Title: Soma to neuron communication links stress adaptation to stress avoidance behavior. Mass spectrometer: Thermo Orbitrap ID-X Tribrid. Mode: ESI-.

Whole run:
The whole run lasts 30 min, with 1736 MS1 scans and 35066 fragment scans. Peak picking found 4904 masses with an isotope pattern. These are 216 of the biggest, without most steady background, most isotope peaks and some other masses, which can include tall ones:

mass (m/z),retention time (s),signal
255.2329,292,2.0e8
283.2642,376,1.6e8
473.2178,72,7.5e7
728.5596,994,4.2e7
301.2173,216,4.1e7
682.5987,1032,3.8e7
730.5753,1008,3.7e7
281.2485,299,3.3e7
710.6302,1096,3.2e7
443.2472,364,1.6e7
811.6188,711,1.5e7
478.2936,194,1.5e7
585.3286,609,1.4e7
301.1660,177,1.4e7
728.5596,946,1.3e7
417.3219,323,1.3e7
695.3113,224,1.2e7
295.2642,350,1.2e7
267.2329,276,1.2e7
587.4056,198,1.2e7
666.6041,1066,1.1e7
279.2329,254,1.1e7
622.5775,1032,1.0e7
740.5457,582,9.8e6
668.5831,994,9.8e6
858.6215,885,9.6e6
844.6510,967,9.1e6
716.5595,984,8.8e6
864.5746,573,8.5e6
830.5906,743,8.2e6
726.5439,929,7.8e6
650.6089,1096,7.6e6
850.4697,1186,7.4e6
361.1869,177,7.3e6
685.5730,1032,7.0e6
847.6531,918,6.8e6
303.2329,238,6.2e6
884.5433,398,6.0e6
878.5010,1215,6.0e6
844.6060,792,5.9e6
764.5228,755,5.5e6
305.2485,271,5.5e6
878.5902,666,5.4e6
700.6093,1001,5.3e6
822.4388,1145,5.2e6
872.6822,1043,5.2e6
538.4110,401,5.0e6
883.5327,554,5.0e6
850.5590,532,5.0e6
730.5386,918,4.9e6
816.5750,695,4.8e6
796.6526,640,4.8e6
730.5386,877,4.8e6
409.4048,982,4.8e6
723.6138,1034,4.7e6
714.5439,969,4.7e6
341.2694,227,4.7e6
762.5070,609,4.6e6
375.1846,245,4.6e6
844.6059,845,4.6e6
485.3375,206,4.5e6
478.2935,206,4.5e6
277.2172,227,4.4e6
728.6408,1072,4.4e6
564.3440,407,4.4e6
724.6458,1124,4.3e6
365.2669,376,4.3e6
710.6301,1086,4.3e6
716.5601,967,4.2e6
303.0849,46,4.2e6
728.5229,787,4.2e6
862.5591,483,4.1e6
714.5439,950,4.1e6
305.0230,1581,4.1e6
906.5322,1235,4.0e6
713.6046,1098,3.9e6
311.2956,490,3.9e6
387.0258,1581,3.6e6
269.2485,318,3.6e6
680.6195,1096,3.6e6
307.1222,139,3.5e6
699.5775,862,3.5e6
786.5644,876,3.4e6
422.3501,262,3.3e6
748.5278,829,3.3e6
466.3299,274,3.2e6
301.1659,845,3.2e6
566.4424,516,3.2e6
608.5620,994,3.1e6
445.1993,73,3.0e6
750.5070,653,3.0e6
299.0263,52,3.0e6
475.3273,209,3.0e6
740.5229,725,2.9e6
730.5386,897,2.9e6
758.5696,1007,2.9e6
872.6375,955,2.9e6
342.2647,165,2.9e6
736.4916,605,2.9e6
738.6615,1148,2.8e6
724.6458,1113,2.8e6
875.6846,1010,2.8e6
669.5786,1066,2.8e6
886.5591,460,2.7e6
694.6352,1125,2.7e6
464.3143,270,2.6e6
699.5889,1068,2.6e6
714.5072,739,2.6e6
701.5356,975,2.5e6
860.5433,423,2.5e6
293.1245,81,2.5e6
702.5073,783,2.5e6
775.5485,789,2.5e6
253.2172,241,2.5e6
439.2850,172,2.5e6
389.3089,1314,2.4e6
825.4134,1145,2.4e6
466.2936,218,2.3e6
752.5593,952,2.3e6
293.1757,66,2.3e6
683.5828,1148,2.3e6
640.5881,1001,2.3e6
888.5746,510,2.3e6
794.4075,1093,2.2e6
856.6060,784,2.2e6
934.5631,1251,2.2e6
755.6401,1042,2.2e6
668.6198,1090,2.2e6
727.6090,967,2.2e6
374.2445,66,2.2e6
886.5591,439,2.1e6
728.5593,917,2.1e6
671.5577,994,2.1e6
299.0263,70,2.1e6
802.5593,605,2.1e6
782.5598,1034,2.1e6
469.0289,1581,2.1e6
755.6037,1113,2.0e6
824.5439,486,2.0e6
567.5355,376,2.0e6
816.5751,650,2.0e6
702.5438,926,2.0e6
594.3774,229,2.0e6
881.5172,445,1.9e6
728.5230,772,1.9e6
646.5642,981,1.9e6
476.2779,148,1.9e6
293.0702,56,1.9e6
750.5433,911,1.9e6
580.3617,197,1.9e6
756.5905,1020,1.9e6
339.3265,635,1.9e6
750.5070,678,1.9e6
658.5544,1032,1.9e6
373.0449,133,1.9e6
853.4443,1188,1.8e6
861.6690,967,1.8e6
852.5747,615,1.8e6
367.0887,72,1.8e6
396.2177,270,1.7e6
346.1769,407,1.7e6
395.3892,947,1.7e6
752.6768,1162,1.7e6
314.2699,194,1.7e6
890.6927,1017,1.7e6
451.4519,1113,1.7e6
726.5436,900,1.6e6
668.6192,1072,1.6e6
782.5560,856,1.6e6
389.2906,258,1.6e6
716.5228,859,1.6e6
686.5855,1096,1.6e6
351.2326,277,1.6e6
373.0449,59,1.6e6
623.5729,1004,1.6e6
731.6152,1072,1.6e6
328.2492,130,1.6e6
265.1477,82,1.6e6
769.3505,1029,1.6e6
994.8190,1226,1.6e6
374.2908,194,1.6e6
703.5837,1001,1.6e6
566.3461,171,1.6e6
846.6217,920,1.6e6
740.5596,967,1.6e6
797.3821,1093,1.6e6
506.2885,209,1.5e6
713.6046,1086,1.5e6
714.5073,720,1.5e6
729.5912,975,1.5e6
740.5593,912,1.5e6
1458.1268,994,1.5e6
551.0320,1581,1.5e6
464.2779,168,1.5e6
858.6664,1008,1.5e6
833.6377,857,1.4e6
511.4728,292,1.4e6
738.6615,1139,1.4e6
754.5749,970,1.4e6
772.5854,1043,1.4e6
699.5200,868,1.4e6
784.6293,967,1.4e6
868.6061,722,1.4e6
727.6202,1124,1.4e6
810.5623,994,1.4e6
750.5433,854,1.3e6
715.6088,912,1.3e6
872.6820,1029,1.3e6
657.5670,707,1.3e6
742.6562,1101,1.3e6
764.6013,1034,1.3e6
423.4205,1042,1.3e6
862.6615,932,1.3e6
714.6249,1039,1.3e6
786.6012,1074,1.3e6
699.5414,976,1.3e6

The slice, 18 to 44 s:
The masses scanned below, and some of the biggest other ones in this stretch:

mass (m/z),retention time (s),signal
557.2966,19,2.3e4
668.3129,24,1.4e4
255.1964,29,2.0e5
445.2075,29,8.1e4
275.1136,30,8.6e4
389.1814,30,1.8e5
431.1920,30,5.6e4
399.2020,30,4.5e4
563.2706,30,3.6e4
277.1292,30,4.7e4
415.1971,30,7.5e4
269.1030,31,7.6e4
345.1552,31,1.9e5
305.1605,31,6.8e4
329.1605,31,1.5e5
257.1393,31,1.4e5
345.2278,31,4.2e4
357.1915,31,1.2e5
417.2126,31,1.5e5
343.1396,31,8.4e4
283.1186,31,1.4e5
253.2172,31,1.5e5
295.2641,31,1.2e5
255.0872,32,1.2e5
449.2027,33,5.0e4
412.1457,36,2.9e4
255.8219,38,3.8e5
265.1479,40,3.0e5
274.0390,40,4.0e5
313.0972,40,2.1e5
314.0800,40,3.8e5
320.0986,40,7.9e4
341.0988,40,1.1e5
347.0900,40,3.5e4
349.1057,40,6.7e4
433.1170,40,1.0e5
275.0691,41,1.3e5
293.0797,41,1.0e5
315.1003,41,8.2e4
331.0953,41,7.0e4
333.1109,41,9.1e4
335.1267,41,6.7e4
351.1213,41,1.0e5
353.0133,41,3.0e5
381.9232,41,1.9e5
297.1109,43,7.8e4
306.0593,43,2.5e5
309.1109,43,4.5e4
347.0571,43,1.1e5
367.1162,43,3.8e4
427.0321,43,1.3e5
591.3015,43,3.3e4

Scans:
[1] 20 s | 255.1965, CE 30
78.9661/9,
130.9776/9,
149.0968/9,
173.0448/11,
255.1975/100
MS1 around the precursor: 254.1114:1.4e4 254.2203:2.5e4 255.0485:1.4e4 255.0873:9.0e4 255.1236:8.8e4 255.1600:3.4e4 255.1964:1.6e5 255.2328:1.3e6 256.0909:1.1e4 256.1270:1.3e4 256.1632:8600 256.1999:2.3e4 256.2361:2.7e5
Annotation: Ion formula C15H27O3-; adduct and structure open. A better scan would help confirm this. The spectrum may be mixed.

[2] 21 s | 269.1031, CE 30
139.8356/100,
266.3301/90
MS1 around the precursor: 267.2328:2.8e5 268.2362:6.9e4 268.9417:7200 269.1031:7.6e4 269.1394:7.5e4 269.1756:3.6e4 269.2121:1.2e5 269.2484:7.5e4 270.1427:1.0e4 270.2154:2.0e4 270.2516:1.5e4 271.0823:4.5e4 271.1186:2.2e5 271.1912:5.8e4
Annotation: Ion formula probably C13H17O6-. A better scan would help confirm this. The spectrum may be mixed.

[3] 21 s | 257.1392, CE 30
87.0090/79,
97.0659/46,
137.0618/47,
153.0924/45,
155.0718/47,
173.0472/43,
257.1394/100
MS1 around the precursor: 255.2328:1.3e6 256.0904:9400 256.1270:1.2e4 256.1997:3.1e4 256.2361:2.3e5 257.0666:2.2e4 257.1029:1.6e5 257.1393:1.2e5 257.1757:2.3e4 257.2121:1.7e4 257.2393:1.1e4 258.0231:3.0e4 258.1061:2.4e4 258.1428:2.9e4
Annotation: Ion formula probably C13H21O5-. The spectrum may be mixed.
Fragment ions:
  87.0090 = C3H3O3-
  97.0659 = C6H9O-
  153.0924 = C9H13O2-
  155.0718 = C8H11O3-
  257.1394 = C13H21O5- (precursor)

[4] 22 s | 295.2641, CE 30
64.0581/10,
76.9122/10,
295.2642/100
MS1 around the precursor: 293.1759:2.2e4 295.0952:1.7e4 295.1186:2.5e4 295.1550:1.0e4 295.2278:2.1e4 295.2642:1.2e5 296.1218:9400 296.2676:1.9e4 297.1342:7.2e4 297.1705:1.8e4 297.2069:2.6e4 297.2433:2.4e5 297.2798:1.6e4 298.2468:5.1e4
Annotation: Ion formula probably C19H35O2-. A better scan would help confirm this.

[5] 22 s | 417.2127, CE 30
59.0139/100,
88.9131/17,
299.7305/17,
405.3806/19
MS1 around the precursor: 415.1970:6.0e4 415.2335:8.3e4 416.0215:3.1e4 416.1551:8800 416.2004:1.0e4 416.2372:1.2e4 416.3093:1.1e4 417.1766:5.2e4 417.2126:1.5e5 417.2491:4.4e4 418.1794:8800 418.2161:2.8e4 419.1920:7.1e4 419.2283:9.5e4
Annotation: Ion formula probably C20H33O9-.
Fragment ions:
  59.0139 = C2H3O2-

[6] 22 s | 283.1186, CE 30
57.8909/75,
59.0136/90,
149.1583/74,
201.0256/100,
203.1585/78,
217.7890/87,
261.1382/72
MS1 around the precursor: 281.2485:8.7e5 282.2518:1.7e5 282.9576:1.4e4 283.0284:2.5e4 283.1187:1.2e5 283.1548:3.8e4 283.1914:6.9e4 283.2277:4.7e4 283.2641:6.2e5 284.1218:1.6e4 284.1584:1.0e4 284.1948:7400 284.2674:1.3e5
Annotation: Ion formula C14H19O6-; adduct and structure open. A better scan would help confirm this. The spectrum may be mixed.

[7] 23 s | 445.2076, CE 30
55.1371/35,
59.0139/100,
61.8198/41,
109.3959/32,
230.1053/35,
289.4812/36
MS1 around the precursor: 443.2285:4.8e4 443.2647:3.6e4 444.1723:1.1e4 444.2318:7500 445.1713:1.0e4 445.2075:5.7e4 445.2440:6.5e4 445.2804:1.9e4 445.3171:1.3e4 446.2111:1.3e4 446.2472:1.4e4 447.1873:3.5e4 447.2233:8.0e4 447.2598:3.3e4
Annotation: Ion formula probably C21H33O10-. A better scan would help confirm this. Much of the strong signal is not assigned to this ion. The spectrum may be mixed.

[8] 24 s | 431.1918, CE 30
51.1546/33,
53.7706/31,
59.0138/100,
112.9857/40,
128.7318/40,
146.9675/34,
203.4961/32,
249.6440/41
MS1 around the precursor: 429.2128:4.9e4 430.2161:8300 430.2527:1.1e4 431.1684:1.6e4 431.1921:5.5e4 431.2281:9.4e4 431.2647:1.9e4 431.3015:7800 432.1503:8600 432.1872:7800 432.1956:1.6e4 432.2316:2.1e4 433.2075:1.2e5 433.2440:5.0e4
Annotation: Ion formula probably C20H31O10-. Much of the strong signal is not assigned to this ion. The spectrum may be mixed.

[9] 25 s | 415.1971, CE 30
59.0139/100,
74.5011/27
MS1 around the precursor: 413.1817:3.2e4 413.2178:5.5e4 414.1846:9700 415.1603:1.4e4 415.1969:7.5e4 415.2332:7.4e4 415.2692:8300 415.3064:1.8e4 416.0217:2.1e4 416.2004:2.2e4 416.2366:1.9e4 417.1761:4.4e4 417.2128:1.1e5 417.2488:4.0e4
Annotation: Ion formula C20H31O9-; adduct and structure open. A better scan would help confirm this. The spectrum may be mixed.
Fragment ions:
  59.0139 = C2H3O2-

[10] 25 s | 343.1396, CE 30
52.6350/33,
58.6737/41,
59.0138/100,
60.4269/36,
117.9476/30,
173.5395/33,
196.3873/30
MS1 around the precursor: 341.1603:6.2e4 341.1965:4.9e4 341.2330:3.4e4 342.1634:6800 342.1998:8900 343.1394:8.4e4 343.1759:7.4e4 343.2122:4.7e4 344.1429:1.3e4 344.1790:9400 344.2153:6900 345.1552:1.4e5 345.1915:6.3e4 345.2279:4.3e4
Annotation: Ion formula C16H23O8-; adduct and structure open. A better scan would help confirm this. Much of the strong signal is not assigned to this ion. The spectrum may be mixed.

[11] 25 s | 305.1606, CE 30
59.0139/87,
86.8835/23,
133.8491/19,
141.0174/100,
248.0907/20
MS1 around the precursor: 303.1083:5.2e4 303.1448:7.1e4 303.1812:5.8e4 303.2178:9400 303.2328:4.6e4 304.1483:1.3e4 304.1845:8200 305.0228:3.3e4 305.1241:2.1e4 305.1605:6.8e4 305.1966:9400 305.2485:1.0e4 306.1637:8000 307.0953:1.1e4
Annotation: Ion formula probably C14H25O7-. A better scan would help confirm this. Much of the strong signal is not assigned to this ion. The spectrum may be mixed.

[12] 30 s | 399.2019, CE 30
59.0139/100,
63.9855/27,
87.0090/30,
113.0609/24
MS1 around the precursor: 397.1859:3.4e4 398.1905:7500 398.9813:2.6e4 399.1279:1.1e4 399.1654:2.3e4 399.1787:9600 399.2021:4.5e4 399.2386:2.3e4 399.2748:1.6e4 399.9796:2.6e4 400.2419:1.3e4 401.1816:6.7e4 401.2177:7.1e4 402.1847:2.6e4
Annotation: Ion formula C20H31O8-; adduct and structure open.
Fragment ions:
  59.0139 = C2H3O2-
  87.0090 = C3H3O3-
  113.0609 = C6H9O2-

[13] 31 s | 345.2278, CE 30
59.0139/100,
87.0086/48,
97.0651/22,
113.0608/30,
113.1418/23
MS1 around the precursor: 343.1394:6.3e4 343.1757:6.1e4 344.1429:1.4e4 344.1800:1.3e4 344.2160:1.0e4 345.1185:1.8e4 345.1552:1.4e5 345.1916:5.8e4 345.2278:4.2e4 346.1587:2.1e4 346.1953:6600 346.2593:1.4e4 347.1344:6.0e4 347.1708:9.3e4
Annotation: Ion formula C18H33O6-; adduct and structure open.
Fragment ions:
  59.0139 = C2H3O2-
  87.0086 = C3H3O3-
  97.0651 = C6H9O-
  113.0608 = C6H9O2-

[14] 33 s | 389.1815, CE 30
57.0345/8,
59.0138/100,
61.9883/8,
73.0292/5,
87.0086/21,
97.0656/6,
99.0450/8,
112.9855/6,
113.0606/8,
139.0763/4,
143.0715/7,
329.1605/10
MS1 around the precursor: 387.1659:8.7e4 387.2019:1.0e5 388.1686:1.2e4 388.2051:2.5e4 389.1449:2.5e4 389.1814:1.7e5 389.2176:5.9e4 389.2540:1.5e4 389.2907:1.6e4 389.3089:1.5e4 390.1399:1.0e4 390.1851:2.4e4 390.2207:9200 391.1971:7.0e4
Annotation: Ion formula C18H29O9-; adduct and structure open.
Fragment ions:
  57.0345 = C3H5O-
  59.0138 = C2H3O2-
  73.0292 = C3H5O2-
  87.0086 = C3H3O3-
  97.0656 = C6H9O-
  99.0450 = C5H7O2-
  113.0606 = C6H9O2-
  139.0763 = C8H11O2-
  143.0715 = C7H11O3-
  329.1605 = C16H25O7- (loss of C2H4O2)

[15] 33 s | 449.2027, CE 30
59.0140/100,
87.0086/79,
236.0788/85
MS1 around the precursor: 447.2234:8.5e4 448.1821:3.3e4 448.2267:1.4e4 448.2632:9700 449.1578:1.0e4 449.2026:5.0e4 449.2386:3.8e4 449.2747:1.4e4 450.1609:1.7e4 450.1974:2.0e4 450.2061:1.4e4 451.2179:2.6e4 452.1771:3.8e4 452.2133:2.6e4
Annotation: Ion formula C20H33O11-; adduct and structure open. This ion alone may not settle the call.
Fragment ions:
  59.0140 = C2H3O2-
  87.0086 = C3H3O3-

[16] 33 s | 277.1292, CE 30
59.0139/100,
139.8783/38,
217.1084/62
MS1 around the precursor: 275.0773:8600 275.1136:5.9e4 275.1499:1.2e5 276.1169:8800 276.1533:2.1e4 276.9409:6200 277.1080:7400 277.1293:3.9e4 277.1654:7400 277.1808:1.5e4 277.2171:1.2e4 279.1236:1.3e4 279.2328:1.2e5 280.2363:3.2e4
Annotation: Ion formula C12H21O7-; adduct and structure open.
Fragment ions:
  59.0139 = C2H3O2-
  217.1084 = C10H17O5- (loss of C2H4O2)

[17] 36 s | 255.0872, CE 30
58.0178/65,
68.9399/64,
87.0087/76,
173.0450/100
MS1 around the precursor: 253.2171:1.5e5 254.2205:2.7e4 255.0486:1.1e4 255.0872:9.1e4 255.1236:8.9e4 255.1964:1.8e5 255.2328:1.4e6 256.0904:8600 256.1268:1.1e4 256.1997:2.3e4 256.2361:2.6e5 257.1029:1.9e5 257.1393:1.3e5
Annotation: Ion formula C12H15O6-; adduct and structure open.
Fragment ions:
  87.0087 = C3H3O3-
  173.0450 = C7H9O5- (loss of C5H6O)

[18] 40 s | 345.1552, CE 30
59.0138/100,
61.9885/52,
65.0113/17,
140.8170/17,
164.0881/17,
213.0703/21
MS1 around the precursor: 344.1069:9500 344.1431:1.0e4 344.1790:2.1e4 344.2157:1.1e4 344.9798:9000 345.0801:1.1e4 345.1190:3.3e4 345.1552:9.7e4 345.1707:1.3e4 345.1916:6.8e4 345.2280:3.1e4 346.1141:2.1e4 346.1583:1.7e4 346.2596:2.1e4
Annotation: Ion formula probably C16H25O8-. Much of the strong signal is not assigned to this ion. The spectrum may be mixed.

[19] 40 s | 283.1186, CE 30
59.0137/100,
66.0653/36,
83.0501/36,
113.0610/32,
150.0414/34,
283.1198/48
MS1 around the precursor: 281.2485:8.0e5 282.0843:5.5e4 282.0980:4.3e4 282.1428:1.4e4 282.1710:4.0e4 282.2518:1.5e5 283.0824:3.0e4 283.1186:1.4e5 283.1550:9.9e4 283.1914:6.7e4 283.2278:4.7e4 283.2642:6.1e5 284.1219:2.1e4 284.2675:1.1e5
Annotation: Ion formula probably C14H19O6-. The spectrum may be mixed.
Fragment ions:
  59.0137 = C2H3O2-
  83.0501 = C5H7O-
  113.0610 = C6H9O2-
  283.1198 = C14H19O6- (precursor)

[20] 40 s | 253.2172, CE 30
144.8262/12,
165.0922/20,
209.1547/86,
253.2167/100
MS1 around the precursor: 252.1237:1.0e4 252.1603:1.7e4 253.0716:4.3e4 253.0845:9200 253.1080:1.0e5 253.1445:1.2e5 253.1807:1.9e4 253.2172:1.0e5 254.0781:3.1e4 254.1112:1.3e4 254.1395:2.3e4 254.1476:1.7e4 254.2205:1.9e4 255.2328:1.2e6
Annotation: C16H29O2-; most likely C16H30O2 as [M-H]-. No structure assigned. The spectrum may be mixed.
Fragment ions:
  209.1547 = C13H21O2- (loss of C3H8)
  253.2167 = C16H29O2- (precursor)

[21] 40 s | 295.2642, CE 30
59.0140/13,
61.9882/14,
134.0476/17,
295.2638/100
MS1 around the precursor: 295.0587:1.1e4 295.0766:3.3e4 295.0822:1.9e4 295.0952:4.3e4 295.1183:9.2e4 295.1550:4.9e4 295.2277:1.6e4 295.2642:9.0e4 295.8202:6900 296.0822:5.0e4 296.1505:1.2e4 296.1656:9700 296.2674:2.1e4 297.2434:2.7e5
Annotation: Ion formula probably C19H35O2-. A better scan would help confirm this. The spectrum may be mixed.

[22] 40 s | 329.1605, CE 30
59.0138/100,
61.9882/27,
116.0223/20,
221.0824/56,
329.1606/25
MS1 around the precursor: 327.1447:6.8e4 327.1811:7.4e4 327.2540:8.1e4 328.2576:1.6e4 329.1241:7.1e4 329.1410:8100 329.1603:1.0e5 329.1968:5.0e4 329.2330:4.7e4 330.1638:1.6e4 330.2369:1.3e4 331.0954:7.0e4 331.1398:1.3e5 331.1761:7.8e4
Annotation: Ion formula probably C16H25O7-. A better scan would help confirm this. The spectrum may be mixed.

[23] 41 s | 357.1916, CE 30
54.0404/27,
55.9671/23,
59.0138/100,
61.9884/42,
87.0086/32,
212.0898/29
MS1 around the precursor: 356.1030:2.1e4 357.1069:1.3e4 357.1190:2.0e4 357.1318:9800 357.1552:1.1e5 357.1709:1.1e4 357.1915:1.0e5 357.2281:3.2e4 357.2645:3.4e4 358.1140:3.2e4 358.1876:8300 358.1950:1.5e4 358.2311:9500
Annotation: Ion formula probably C18H29O7-. The spectrum may be mixed.
Fragment ions:
  59.0138 = C2H3O2-
  87.0086 = C3H3O3-

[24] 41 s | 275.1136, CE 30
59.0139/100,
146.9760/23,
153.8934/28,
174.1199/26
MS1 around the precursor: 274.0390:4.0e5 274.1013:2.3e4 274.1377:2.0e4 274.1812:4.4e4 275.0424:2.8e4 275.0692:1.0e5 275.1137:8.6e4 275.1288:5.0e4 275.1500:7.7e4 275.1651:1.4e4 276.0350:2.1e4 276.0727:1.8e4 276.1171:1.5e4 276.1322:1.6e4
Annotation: Ion formula probably C12H19O7-. The spectrum may be mixed.
Fragment ions:
  59.0139 = C2H3O2-

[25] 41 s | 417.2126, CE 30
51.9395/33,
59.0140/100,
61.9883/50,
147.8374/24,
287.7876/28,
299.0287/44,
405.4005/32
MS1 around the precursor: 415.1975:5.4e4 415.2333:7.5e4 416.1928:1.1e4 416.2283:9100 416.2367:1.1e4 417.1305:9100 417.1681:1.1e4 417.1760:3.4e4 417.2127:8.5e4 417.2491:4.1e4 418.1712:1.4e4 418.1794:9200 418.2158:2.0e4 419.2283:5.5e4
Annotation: Ion formula probably C20H33O9-. A better scan would help confirm this. Much of the strong signal is not assigned to this ion. The spectrum may be mixed.

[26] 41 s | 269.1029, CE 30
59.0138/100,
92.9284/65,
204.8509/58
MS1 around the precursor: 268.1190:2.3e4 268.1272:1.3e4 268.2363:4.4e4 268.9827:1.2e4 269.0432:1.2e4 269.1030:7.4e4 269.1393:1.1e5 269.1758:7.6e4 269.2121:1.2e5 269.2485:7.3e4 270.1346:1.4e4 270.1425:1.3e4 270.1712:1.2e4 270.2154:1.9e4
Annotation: Ion formula probably C13H17O6-. The spectrum may be mixed.

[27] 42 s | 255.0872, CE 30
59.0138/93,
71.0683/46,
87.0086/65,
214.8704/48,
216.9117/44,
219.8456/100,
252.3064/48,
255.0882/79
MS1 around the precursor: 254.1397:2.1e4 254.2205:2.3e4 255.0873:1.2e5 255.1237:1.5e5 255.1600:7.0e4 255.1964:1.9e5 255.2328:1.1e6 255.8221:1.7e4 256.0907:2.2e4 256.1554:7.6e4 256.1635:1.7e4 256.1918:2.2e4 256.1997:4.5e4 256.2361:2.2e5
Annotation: Ion formula probably C12H15O6-. The spectrum may be mixed.

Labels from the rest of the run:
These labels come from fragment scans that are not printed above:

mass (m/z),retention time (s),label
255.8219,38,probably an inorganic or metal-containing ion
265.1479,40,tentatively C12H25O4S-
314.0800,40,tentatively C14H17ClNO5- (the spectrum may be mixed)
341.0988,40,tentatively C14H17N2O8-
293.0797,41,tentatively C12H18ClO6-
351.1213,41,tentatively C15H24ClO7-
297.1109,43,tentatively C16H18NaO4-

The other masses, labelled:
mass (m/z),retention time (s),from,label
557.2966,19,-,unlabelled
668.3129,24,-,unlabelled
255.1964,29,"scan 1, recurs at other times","probably C15H27O3- (the spectrum may be mixed) (perhaps background, or a peak's tail)"
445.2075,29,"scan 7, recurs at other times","tentatively C21H33O10- (the spectrum may be mixed) (perhaps background, or a peak's tail)"
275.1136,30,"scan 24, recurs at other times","tentatively C12H19O7- (the spectrum may be mixed) (perhaps background, or a peak's tail)"
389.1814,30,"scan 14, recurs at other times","C18H29O9- (perhaps background, or a peak's tail)"
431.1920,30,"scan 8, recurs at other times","tentatively C20H31O10- (the spectrum may be mixed) (perhaps background, or a peak's tail)"
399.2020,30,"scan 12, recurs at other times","C20H31O8- (perhaps background, or a peak's tail)"
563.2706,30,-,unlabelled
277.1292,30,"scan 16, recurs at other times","C12H21O7- (perhaps background, or a peak's tail)"
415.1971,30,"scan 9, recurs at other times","probably C20H31O9- (the spectrum may be mixed) (perhaps background, or a peak's tail)"
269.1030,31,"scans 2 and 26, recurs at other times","tentatively C13H17O6- (the spectrum may be mixed) (perhaps background, or a peak's tail)"
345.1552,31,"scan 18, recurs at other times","tentatively C16H25O8- (the spectrum may be mixed) (perhaps background, or a peak's tail)"
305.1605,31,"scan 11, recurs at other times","tentatively C14H25O7- (the spectrum may be mixed) (perhaps background, or a peak's tail)"
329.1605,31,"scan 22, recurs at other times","tentatively C16H25O7- (the spectrum may be mixed) (perhaps background, or a peak's tail)"
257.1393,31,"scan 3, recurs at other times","tentatively C13H21O5- (the spectrum may be mixed) (perhaps background, or a peak's tail)"
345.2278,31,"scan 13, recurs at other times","C18H33O6- (perhaps background, or a peak's tail)"
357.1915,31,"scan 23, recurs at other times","tentatively C18H29O7- (the spectrum may be mixed) (perhaps background, or a peak's tail)"
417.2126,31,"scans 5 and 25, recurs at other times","tentatively C20H33O9- (perhaps background, or a peak's tail)"
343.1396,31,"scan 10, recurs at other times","probably C16H23O8- (the spectrum may be mixed) (perhaps background, or a peak's tail)"
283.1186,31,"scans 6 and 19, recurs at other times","probably C14H19O6- (the spectrum may be mixed) (perhaps background, or a peak's tail)"
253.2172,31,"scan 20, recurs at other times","probably C16H30O2 [M-H]- (the spectrum may be mixed) (perhaps background, or a peak's tail)"
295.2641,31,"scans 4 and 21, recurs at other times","tentatively C19H35O2- (perhaps background, or a peak's tail)"
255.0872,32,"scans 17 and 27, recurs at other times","C12H15O6- (perhaps background, or a peak's tail)"
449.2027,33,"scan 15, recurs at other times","probably C20H33O11- (perhaps background, or a peak's tail)"
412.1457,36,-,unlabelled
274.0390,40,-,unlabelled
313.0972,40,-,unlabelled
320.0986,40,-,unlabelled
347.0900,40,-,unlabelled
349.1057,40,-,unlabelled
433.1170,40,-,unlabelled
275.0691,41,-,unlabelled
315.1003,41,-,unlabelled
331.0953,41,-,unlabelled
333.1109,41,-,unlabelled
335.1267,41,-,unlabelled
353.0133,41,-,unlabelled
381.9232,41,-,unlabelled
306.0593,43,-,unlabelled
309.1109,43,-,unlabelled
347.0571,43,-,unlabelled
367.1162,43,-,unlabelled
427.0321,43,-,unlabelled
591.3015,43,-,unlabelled